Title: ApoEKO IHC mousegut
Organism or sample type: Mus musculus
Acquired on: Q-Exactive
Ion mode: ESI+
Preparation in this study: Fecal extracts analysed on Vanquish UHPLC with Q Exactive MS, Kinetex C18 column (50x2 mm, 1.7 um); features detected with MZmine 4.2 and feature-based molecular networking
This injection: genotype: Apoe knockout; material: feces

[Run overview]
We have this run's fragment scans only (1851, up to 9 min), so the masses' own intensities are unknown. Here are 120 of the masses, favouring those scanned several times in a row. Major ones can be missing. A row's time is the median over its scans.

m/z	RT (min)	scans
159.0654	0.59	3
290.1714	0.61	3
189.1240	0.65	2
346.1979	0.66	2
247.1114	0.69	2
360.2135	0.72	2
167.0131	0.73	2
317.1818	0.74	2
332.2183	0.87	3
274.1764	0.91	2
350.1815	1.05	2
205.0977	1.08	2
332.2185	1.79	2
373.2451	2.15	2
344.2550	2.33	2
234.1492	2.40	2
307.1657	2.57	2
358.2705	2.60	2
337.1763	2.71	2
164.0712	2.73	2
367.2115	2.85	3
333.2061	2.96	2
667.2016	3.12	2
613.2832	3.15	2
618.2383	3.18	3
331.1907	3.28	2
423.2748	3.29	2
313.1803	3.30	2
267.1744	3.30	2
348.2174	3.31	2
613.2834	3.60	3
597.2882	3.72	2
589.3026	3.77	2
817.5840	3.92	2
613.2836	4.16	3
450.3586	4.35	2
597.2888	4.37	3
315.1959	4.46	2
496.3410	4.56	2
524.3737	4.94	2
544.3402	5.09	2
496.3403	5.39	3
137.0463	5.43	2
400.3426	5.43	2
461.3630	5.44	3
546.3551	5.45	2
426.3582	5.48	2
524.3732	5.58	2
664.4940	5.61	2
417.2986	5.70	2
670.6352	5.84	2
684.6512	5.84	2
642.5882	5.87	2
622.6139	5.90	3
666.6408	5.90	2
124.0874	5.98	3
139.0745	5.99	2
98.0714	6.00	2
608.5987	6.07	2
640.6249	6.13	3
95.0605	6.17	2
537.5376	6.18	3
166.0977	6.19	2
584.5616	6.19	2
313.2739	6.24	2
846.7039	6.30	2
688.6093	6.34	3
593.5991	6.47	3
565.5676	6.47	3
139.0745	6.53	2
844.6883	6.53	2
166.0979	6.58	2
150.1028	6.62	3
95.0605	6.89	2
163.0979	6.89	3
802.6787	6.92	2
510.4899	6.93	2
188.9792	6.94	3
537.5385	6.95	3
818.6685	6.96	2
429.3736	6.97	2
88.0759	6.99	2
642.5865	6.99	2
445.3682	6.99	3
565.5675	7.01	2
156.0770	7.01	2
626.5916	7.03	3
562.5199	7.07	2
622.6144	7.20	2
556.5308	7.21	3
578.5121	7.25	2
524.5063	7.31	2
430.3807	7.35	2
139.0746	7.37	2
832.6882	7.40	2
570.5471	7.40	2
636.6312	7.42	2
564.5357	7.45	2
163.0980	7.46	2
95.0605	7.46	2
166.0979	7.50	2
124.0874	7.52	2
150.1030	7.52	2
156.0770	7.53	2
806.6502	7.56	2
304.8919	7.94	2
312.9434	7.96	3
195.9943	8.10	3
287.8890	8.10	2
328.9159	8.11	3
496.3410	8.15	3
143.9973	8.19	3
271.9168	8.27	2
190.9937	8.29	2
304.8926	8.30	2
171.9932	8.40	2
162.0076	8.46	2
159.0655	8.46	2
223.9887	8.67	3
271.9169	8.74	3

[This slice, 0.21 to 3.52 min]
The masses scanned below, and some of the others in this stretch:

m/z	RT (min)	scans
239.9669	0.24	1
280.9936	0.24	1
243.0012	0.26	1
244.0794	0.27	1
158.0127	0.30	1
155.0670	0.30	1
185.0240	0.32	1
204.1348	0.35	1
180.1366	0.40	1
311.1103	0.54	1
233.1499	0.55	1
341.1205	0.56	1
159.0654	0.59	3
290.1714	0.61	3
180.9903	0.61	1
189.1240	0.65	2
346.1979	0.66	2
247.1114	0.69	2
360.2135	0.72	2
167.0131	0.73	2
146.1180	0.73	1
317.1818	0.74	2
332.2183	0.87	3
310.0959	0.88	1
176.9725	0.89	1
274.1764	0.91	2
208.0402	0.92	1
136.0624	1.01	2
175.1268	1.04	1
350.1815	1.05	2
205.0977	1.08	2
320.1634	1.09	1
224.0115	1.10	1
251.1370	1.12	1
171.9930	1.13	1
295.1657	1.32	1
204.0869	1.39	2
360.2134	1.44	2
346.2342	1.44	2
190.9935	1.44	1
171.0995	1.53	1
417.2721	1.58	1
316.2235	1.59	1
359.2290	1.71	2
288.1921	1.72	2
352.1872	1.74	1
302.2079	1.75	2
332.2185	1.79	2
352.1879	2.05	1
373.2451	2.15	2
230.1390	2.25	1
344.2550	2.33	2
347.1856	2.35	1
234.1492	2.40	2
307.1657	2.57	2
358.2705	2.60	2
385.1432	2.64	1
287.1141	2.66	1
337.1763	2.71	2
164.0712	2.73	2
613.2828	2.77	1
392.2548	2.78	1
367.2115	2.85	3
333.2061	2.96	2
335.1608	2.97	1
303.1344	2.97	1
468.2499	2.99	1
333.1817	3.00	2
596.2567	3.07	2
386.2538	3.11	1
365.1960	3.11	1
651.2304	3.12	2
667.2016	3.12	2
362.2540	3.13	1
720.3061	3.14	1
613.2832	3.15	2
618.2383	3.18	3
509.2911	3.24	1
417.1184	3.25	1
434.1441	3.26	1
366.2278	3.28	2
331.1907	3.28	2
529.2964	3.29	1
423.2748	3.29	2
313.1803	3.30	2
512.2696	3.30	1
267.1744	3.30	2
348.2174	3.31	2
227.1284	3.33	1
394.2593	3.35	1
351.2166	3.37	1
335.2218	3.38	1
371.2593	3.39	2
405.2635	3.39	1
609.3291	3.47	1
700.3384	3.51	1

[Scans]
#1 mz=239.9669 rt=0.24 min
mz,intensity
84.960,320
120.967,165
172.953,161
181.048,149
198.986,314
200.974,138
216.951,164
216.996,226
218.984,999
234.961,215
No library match. No formula scored well.

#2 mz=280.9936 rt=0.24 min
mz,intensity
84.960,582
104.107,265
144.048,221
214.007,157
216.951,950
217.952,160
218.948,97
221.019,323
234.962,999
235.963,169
Likely inorganic or metal-containing ion. (p = 0.80)

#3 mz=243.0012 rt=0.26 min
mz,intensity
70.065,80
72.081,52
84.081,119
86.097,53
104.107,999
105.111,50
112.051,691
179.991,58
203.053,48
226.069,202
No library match. No formula scored well.

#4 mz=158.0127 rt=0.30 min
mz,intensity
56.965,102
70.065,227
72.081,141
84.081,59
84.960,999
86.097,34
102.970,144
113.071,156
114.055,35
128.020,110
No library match. No formula scored well.

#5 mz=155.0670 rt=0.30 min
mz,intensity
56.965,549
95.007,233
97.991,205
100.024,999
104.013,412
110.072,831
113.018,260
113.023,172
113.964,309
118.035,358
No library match. No formula scored well.

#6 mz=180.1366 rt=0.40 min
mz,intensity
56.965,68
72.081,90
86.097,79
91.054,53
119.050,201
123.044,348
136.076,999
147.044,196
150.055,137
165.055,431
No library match. No formula scored well. By mass alone: 91.054 C7H7+, 86.097 C5H12N+, 72.081 C4H10N+.

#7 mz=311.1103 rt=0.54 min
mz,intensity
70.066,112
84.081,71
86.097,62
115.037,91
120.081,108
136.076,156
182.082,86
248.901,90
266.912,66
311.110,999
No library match. No formula scored well. By mass alone: 136.076 C8H10NO+, 120.081 C8H10N+, 86.097 C5H12N+, 84.081 C5H10N+, 70.066 C4H8N+. Commonly read as 136.076 (tyrosine immonium), 120.081 (phenylalanine immonium), 86.097 (leucine or isoleucine immonium), though other structures fit.

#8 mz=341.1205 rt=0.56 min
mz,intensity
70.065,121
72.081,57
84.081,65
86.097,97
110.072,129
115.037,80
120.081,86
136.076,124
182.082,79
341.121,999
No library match. Candidate ion formulas, none certain: C12H17N6O6+ 0.40. By mass alone: 136.076 C8H10NO+, 120.081 C8H10N+, 110.072 C5H8N3+, 86.097 C5H12N+, 84.081 C5H10N+, 72.081 C4H10N+, 70.065 C4H8N+. Commonly read as 136.076 (tyrosine immonium), 120.081 (phenylalanine immonium), 110.072 (histidine immonium), though other structures fit.

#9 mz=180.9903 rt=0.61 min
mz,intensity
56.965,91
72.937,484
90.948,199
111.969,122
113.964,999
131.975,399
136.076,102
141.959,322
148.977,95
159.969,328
Likely inorganic or metal-containing ion. (p = 0.80)

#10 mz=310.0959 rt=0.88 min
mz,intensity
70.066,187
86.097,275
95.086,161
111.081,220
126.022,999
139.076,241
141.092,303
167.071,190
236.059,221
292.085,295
C11H20NO7S+; most likely C11H19NO7S as [M+H]+. No structure assigned. (p = 0.81).
Assigned peaks: 70.066 C4H8N+ | 86.097 C5H12N+ | 95.086 C7H11+ | 111.081 C7H11O+ loss of C4H9NO6S | 126.022 C2H8NO3S+ loss of C9H12O4 | 139.076 C8H11O2+ loss of C3H9NO5S | 141.092 C8H13O2+ loss of C3H7NO5S | 167.071 C9H11O3+ | 236.059 C8H14NO5S+ loss of C3H6O2 | 292.085 C11H18NO6S+ loss of H2O

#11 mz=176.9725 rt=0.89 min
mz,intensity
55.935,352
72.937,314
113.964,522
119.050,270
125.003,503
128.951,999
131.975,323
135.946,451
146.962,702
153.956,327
Likely inorganic or metal-containing ion. (p = 0.80)

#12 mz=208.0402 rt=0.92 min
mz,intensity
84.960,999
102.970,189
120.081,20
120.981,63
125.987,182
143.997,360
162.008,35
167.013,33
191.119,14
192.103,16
Reads as calcium adduct ion (CaC7H10N3O2+). (p = 0.80)

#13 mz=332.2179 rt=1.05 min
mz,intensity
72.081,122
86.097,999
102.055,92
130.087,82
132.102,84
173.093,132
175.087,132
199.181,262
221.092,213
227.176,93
Tentatively Leu-Ser-Ile, CCC(C)C(NC(=O)C(CO)NC(=O)C(N)CC(C)C)C(=O)O or a related isomer (C15H29N3O5, [M+H]+). (p = 0.52).
Assigned peaks: 72.081 C4H10N+ | 86.097 C5H12N+ | 102.055 C4H8NO2+ | 130.087 C6H12NO2+ | 132.102 C6H14NO2+ | 173.093 C7H13N2O3+ loss of C8H17NO2 | 175.087 C10H11N2O+ | 199.181 C11H23N2O+ loss of C4H7NO4 | 227.176 C12H23N2O2+ loss of C3H7NO3

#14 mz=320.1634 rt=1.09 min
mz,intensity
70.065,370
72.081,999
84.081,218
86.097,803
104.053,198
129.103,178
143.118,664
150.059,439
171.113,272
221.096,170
C13H26N3O4S+; most likely C13H25N3O4S as [M+H]+. No structure assigned. (p = 0.97).
Assigned peaks: 70.065 C4H8N+ | 72.081 C4H10N+ | 84.081 C5H10N+ | 86.097 C5H12N+ | 104.053 C4H10NS+ | 129.103 C6H13N2O+ loss of C7H13NO3S | 143.118 C7H15N2O+ loss of C6H11NO3S | 150.059 C5H12NO2S+ loss of C8H14N2O2 | 171.113 C8H15N2O2+ loss of C5H11NO2S | 221.096 C8H17N2O3S+ loss of C5H9NO
Possible structures for C13H25N3O4S [M+H]+ (probability): 28% Val-Ala-Met, CSCCC(NC(=O)C(C)NC(=O)C(N)C(C)C)C(=O)O | 72% none of these

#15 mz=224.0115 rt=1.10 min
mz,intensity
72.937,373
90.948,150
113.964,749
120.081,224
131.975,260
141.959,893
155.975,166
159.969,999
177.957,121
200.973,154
Likely inorganic or metal-containing ion. (p = 0.80)

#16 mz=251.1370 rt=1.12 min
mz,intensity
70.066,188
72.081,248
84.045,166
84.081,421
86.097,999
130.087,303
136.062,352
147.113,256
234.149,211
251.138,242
C11H20N2NaO3+; most likely C11H20N2O3 as [M+Na]+. No structure assigned. (p = 0.90). Likely class: Carboxylic acids and derivatives. This scan alone may not settle the call.
Assigned peaks: 70.066 C4H8N+ loss of C7H12NNaO3 | 72.081 C4H10N+ loss of C7H10NNaO3 | 84.045 C4H6NO+ loss of C7H14NNaO2 | 84.081 C5H10N+ loss of C6H10NNaO3 | 86.097 C5H12N+ loss of C6H8NNaO3 | 130.087 C6H12NO2+ loss of C5H8NNaO | 147.113 C6H15N2O2+ loss of C5H5NaO | 251.138 C11H20N2NaO3+ (precursor)

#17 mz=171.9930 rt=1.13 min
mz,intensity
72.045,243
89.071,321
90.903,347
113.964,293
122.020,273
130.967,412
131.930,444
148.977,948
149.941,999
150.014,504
Likely inorganic or metal-containing ion. (p = 0.80)

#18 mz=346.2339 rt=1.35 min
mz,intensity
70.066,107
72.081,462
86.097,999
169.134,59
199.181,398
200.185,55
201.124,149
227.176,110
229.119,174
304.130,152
Tentatively Leu-Thr-Ile, CCC(C)C(NC(=O)C(NC(=O)C(N)CC(C)C)C(C)O)C(=O)O or a related isomer (C16H31N3O5, [M+H]+). (p = 0.51).
Assigned peaks: 70.066 C4H8N+ | 72.081 C4H10N+ | 86.097 C5H12N+ | 169.134 C9H17N2O+ loss of C7H15NO4 | 199.181 C11H23N2O+ loss of C5H9NO4 | 201.124 C9H17N2O3+ loss of C7H15NO2 | 227.176 C12H23N2O2+ loss of C4H9NO3 | 229.119 C10H17N2O4+ loss of C6H15NO

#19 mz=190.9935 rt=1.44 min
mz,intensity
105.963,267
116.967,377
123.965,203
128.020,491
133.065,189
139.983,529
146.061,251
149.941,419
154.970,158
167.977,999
Likely inorganic or metal-containing ion. (p = 0.80)

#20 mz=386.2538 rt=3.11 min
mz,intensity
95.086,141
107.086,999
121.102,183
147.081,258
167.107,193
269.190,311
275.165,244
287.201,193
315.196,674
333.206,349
C20H36NO6+; most likely C20H32O6 as [M+NH4]+. No structure assigned. (p = 0.97).
Assigned peaks: 95.086 C7H11+ | 107.086 C8H11+ | 121.102 C9H13+ | 147.081 C10H11O+ | 167.107 C10H15O2+ | 269.190 C19H25O+ | 275.165 C17H23O3+ | 287.201 C19H27O2+ | 315.196 C20H27O3+ | 333.206 C20H29O4+ loss of 2 H2O + NH3

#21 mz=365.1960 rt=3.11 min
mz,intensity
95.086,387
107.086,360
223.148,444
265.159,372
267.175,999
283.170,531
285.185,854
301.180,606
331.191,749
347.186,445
Composition C20H29O6+; not identified further. (p = 0.99).
Assigned peaks: 95.086 C7H11+ | 107.086 C8H11+ | 223.148 C17H19+ | 265.159 C19H21O+ | 267.175 C19H23O+ | 283.170 C19H23O2+ | 285.185 C19H25O2+ loss of CH4O4 | 301.180 C19H25O3+ loss of CH2O2 + H2O | 347.186 C20H27O5+ loss of H2O

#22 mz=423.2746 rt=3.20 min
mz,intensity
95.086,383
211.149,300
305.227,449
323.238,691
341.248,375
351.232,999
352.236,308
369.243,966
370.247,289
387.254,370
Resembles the [M+H]+ spectrum of 3a-7,12-diketo-cholanic-acid (CC(CCC(=O)O)C1CCC2C3C(=O)CC4CC(O)CCC4(C)C3CC(=O)C12C, m/z 405.2636); the precursor differs by +H2O. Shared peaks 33, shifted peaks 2. Ion formula C24H39O6+. Most simply water added: a hydrated form, or a less dehydrated ion of the same compound, position undetermined. Treat the relationship as a lead only.
Assigned peaks: 95.086 C7H11+ | 211.149 C16H19+ | 305.227 C23H29+ | 323.238 C23H31O+ | 341.248 C23H33O2+ | 351.232 C24H31O2+ | 369.243 C24H33O3+ loss of 3 H2O | 387.254 C24H35O4+ loss of 2 H2O

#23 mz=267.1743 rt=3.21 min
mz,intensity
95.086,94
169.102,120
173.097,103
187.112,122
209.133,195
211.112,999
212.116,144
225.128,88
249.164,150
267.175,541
Composition C19H23O+; not identified further. (p = 0.99).
Assigned peaks: 95.086 C7H11+ loss of C12H12O | 169.102 C13H13+ loss of C6H10O | 173.097 C12H13O+ loss of C7H10 | 187.112 C13H15O+ loss of C6H8 | 209.133 C16H17+ loss of C3H6O | 211.112 C15H15O+ loss of C4H8 | 225.128 C16H17O+ loss of C3H6 | 249.164 C19H21+ loss of H2O | 267.175 C19H23O+ (precursor)

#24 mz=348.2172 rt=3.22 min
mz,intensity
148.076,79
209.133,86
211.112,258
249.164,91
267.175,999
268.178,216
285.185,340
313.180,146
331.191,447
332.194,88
C20H30NO4+; most likely C20H26O4 as [M+NH4]+. No structure assigned. (p = 0.96).
Assigned peaks: 249.164 C19H21+ | 267.175 C19H23O+ | 285.185 C19H25O2+ loss of CH5NO2 | 313.180 C20H25O3+ loss of H2O + NH3 | 331.191 C20H27O4+ loss of NH3
Possible structures for C20H26O4 [M+NH4]+ (probability): 7% C=C(CO)c1ccc2c(c1)C(O)CC1C(C)(C(=O)O)CCCC21C | 3% 15-Hydroxy-7-oxodehydroabietic acid, CC(C)(O)c1ccc2c(c1)C(=O)CC1C(C)(C(=O)O)CCCC21C | 90% none of these

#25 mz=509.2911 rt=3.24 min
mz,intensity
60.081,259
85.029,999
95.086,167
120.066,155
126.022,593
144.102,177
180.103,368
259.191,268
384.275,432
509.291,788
C23H45N2O8S+; most likely C23H44N2O8S as [M+H]+. No structure assigned. (p = 0.94).
Assigned peaks: 60.081 C3H10N+ | 85.029 C4H5O2+ | 95.086 C7H11+ | 120.066 C4H10NO3+ | 126.022 C2H8NO3S+ | 144.102 C7H14NO2+ | 180.103 C10H14NO2+ | 259.191 C14H27O4+ | 384.275 C21H38NO5+ loss of C2H7NO3S | 509.291 C23H45N2O8S+ (precursor)
Possible structures for C23H44N2O8S [M+H]+ (probability): 22% C[N+](C)(C)CC(CC(=O)[O-])OC(=O)CCCCCCCCCCCCC(=O)NCCS(=O)(=O)O (in silico) | 78% none of these

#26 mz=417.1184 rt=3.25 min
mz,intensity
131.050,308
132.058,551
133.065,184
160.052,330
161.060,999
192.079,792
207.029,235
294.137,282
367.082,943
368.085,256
Composition C21H21O9+; not identified further. (p = 1.00).
Assigned peaks: 131.050 C9H7O+ | 132.058 C9H8O+• | 133.065 C9H9O+ | 160.052 C10H8O2+• | 161.060 C10H9O2+ | 192.079 C11H12O3+• | 207.029 C10H7O5+ | 367.082 C20H15O7+

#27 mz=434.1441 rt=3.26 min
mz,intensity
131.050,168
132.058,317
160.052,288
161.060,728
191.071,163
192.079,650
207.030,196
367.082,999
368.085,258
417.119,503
Tentatively Cleomiscosin C, COc1cc(C2Oc3c(OC)cc4ccc(=O)oc4c3OC2CO)cc(OC)c1O or a related isomer (C21H20O9, [M+NH4]+). (p = 0.51).
Assigned peaks: 131.050 C9H7O+ | 132.058 C9H8O+• | 160.052 C10H8O2+• | 161.060 C10H9O2+ | 191.071 C11H11O3+ | 192.079 C11H12O3+• | 207.030 C10H7O5+ | 367.082 C20H15O7+ | 417.119 C21H21O9+ loss of NH3
Possible structures for C21H20O9 [M+NH4]+ (probability): 12% Cleomiscosin C, COc1cc(C2Oc3c(OC)cc4ccc(=O)oc4c3OC2CO)cc(OC)c1O | 88% none of these

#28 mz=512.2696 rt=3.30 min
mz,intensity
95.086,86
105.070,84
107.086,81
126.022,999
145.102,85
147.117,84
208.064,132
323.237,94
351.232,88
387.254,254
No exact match. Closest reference: taurohyocholic acid, CC(CCC(=O)NCCS(=O)(=O)O)C1CCC2C3C(O)C(O)C4CC(O)CCC4(C)C3CCC12C ([M+H-2H2O]+ 480.2778), shifted by +31.9898 (+O2). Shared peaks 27, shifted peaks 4. Ion formula C26H42NO7S+. Most simply two more oxygens, position undetermined. Treat the relationship as a lead only.
Assigned peaks: 95.086 C7H11+ | 105.070 C8H9+ | 107.086 C8H11+ | 126.022 C2H8NO3S+ | 145.102 C11H13+ | 147.117 C11H15+ | 208.064 C7H14NO4S+ | 351.232 C24H31O2+ | 387.254 C24H35O4+ loss of C2H7NO3S

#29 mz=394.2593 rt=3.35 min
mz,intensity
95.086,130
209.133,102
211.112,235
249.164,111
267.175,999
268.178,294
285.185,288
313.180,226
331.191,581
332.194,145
Composition C22H36NO5+; not identified further. (p = 0.99). Likely class: Prenol lipids.
Assigned peaks: 95.086 C7H11+ | 209.133 C16H17+ | 211.112 C15H15O+ | 249.164 C19H21+ | 267.175 C19H23O+ | 285.185 C19H25O2+ | 313.180 C20H25O3+ | 331.191 C20H27O4+

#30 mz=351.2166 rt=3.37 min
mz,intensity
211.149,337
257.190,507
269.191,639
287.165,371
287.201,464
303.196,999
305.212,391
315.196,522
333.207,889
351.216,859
Composition C20H31O5+; not identified further. (p = 1.00).
Assigned peaks: 257.190 C18H25O+ loss of C2H6O4 | 269.191 C19H25O+ | 287.165 C18H23O3+ | 287.201 C19H27O2+ loss of CH2O2 + H2O | 303.196 C19H27O3+ loss of CH4O2 | 305.212 C19H29O3+ loss of CH2O2 | 315.196 C20H27O3+ loss of 2 H2O | 333.207 C20H29O4+ loss of H2O | 351.216 C20H31O5+ (precursor)

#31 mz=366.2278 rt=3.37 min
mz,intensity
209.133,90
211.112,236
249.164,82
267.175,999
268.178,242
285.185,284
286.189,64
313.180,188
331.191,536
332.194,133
C20H32NO5+; most likely C20H28O5 as [M+NH4]+. No structure assigned. (p = 0.95).
Assigned peaks: 249.164 C19H21+ | 267.175 C19H23O+ | 285.185 C19H25O2+ | 313.180 C20H25O3+ loss of 2 H2O + NH3 | 331.191 C20H27O4+ loss of H2O + NH3

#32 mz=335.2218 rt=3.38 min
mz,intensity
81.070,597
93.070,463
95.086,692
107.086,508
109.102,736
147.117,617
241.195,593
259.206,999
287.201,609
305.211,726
Composition C20H31O4+; not identified further. (p = 1.00).
Assigned peaks: 81.070 C6H9+ | 93.070 C7H9+ | 95.086 C7H11+ | 107.086 C8H11+ | 109.102 C8H13+ | 147.117 C11H15+ loss of C9H16O4 | 241.195 C18H25+ loss of C2H6O4 | 259.206 C18H27O+ loss of C2H4O3 | 287.201 C19H27O2+ loss of CH4O2 | 305.211 C19H29O3+ loss of CH2O

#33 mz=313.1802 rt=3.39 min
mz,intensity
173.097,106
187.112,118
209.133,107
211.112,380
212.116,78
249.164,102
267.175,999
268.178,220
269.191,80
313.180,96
Elutes with scan 24, and together they fit one molecule, C20H26O4, as [M+NH4]+ there and [M+H-H2O]+ here. The ion is then C20H25O3+.
Assigned peaks: 173.097 C12H13O+ loss of C8H12O2 | 187.112 C13H15O+ loss of C7H10O2 | 209.133 C16H17+ loss of C4H8O3 | 211.112 C15H15O+ loss of C5H10O2 | 249.164 C19H21+ loss of CH2O2 + H2O | 267.175 C19H23O+ loss of CH2O2 | 269.191 C19H25O+ loss of CO2 | 313.180 C20H25O3+ (precursor)

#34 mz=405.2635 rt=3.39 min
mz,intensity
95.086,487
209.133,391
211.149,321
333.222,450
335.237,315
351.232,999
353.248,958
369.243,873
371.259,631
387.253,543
Composition C24H37O5+; not identified further. (p = 1.00).
Assigned peaks: 95.086 C7H11+ | 209.133 C16H17+ | 211.149 C16H19+ loss of C8H18O5 | 333.222 C24H29O+ | 351.232 C24H31O2+ loss of 3 H2O | 369.243 C24H33O3+ loss of 2 H2O | 387.253 C24H35O4+ loss of H2O

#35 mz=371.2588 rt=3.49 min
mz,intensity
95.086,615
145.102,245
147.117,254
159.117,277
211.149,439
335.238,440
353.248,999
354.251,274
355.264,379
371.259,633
Composition C24H35O3+; not identified further. (p = 1.00).
Assigned peaks: 95.086 C7H11+ | 145.102 C11H13+ | 147.117 C11H15+ | 159.117 C12H15+ | 211.149 C16H19+ loss of C8H16O3 | 335.238 C24H31O+ loss of 2 H2O | 353.248 C24H33O2+ loss of H2O | 371.259 C24H35O3+ (precursor)

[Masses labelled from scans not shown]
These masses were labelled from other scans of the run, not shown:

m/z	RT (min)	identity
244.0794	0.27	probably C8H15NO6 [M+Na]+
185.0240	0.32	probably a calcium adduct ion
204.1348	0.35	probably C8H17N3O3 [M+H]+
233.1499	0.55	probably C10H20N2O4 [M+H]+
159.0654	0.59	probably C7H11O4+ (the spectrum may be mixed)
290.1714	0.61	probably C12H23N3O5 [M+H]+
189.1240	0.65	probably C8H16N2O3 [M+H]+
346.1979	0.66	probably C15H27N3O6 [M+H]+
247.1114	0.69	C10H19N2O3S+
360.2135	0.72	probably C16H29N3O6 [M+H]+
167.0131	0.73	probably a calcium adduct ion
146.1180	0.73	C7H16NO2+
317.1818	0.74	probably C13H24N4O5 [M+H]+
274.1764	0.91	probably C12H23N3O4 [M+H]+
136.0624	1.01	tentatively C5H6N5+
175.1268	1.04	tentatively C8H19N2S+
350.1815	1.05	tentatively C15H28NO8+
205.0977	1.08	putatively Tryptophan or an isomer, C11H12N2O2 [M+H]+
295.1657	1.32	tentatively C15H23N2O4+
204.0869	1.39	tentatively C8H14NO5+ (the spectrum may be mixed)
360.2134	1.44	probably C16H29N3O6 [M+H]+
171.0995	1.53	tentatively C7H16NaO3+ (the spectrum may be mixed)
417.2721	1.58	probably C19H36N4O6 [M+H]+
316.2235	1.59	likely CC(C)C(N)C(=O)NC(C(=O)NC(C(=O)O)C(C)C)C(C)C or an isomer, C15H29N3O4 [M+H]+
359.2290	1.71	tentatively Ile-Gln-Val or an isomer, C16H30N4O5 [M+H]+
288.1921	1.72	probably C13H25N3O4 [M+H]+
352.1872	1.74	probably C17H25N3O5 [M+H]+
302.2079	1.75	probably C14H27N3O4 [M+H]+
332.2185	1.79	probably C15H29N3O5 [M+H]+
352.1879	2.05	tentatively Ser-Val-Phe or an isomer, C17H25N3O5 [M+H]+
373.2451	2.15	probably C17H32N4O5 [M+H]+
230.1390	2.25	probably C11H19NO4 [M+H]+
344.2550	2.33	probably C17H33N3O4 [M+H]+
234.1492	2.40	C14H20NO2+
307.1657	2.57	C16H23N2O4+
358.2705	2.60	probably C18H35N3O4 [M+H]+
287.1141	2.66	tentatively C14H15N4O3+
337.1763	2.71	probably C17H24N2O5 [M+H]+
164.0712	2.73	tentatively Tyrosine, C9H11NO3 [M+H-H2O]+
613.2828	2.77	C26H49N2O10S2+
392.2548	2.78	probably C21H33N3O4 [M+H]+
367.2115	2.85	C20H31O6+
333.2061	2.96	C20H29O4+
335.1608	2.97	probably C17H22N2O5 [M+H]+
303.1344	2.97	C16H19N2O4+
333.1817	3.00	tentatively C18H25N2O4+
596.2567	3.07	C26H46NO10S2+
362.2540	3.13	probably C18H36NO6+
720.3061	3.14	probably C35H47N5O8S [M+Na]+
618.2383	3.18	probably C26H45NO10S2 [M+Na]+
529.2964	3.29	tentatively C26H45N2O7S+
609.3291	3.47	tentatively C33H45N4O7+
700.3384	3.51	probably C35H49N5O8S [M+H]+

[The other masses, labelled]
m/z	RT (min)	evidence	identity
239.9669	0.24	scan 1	unassigned
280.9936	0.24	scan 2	probably an inorganic or metal-containing ion
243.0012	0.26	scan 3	unassigned
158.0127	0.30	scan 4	unassigned
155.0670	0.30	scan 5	unassigned
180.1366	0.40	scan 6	unassigned
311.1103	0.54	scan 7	unassigned
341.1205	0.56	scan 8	unassigned
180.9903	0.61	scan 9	probably an inorganic or metal-containing ion
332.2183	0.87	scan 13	tentatively Leu-Ser-Ile or an isomer, C15H29N3O5 [M+H]+
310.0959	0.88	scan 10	probably C11H19NO7S [M+H]+
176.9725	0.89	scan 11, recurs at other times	probably an inorganic or metal-containing ion (perhaps background, or a peak's tail)
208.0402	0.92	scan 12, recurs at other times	probably a calcium adduct ion (perhaps background, or a peak's tail)
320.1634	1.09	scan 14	probably C13H25N3O4S [M+H]+
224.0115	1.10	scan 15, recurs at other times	probably an inorganic or metal-containing ion (perhaps background, or a peak's tail)
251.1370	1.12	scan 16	probably C11H20N2O3 [M+Na]+
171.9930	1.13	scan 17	probably an inorganic or metal-containing ion
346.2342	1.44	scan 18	tentatively Leu-Thr-Ile or an isomer, C16H31N3O5 [M+H]+
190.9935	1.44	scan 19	probably an inorganic or metal-containing ion
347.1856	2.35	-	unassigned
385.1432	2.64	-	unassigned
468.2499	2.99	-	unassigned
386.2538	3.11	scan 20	probably C20H32O6 [M+NH4]+
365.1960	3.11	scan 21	C20H29O6+
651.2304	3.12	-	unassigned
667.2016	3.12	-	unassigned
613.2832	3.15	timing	probably [M+NH4]+ of the molecule that gives 618.2383 (C26H45NO10S2)
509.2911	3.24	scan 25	probably C23H44N2O8S [M+H]+
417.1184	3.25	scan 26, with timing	probably [M+H]+ of the molecule that gives 434.1441 (tentatively Cleomiscosin C or an isomer)
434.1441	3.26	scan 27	tentatively Cleomiscosin C or an isomer, C21H20O9 [M+NH4]+
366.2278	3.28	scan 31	probably C20H28O5 [M+NH4]+
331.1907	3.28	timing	probably [M+H-H2O]+ of the molecule that gives 366.2278 (C20H28O5)
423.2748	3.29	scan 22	C24H39O6+
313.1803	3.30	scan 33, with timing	probably [M+H-2H2O]+ of the molecule that gives 366.2278 (C20H28O5)
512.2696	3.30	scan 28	C26H42NO7S+
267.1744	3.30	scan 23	C19H23O+
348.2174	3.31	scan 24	probably C20H26O4 [M+NH4]+
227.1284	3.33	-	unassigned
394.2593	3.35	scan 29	C22H36NO5+
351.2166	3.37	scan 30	C20H31O5+
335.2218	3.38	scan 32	C20H31O4+
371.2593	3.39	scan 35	C24H35O3+
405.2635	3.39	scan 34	C24H37O5+

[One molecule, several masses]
- At 3.18 min, 2 masses probably come from one molecule, C26H45NO10S2: 618.2383 [M+Na]+ and 613.2832 [M+NH4]+.
- At 3.26 min, 2 masses probably come from one molecule, tentatively Cleomiscosin C or an isomer (C21H20O9): 434.1441 [M+NH4]+ and 417.1184 [M+H]+.
- At 3.28 min, 3 masses probably come from one molecule, C20H28O5: 366.2278 [M+NH4]+, 331.1907 [M+H-H2O]+ and 313.1803 [M+H-2H2O]+.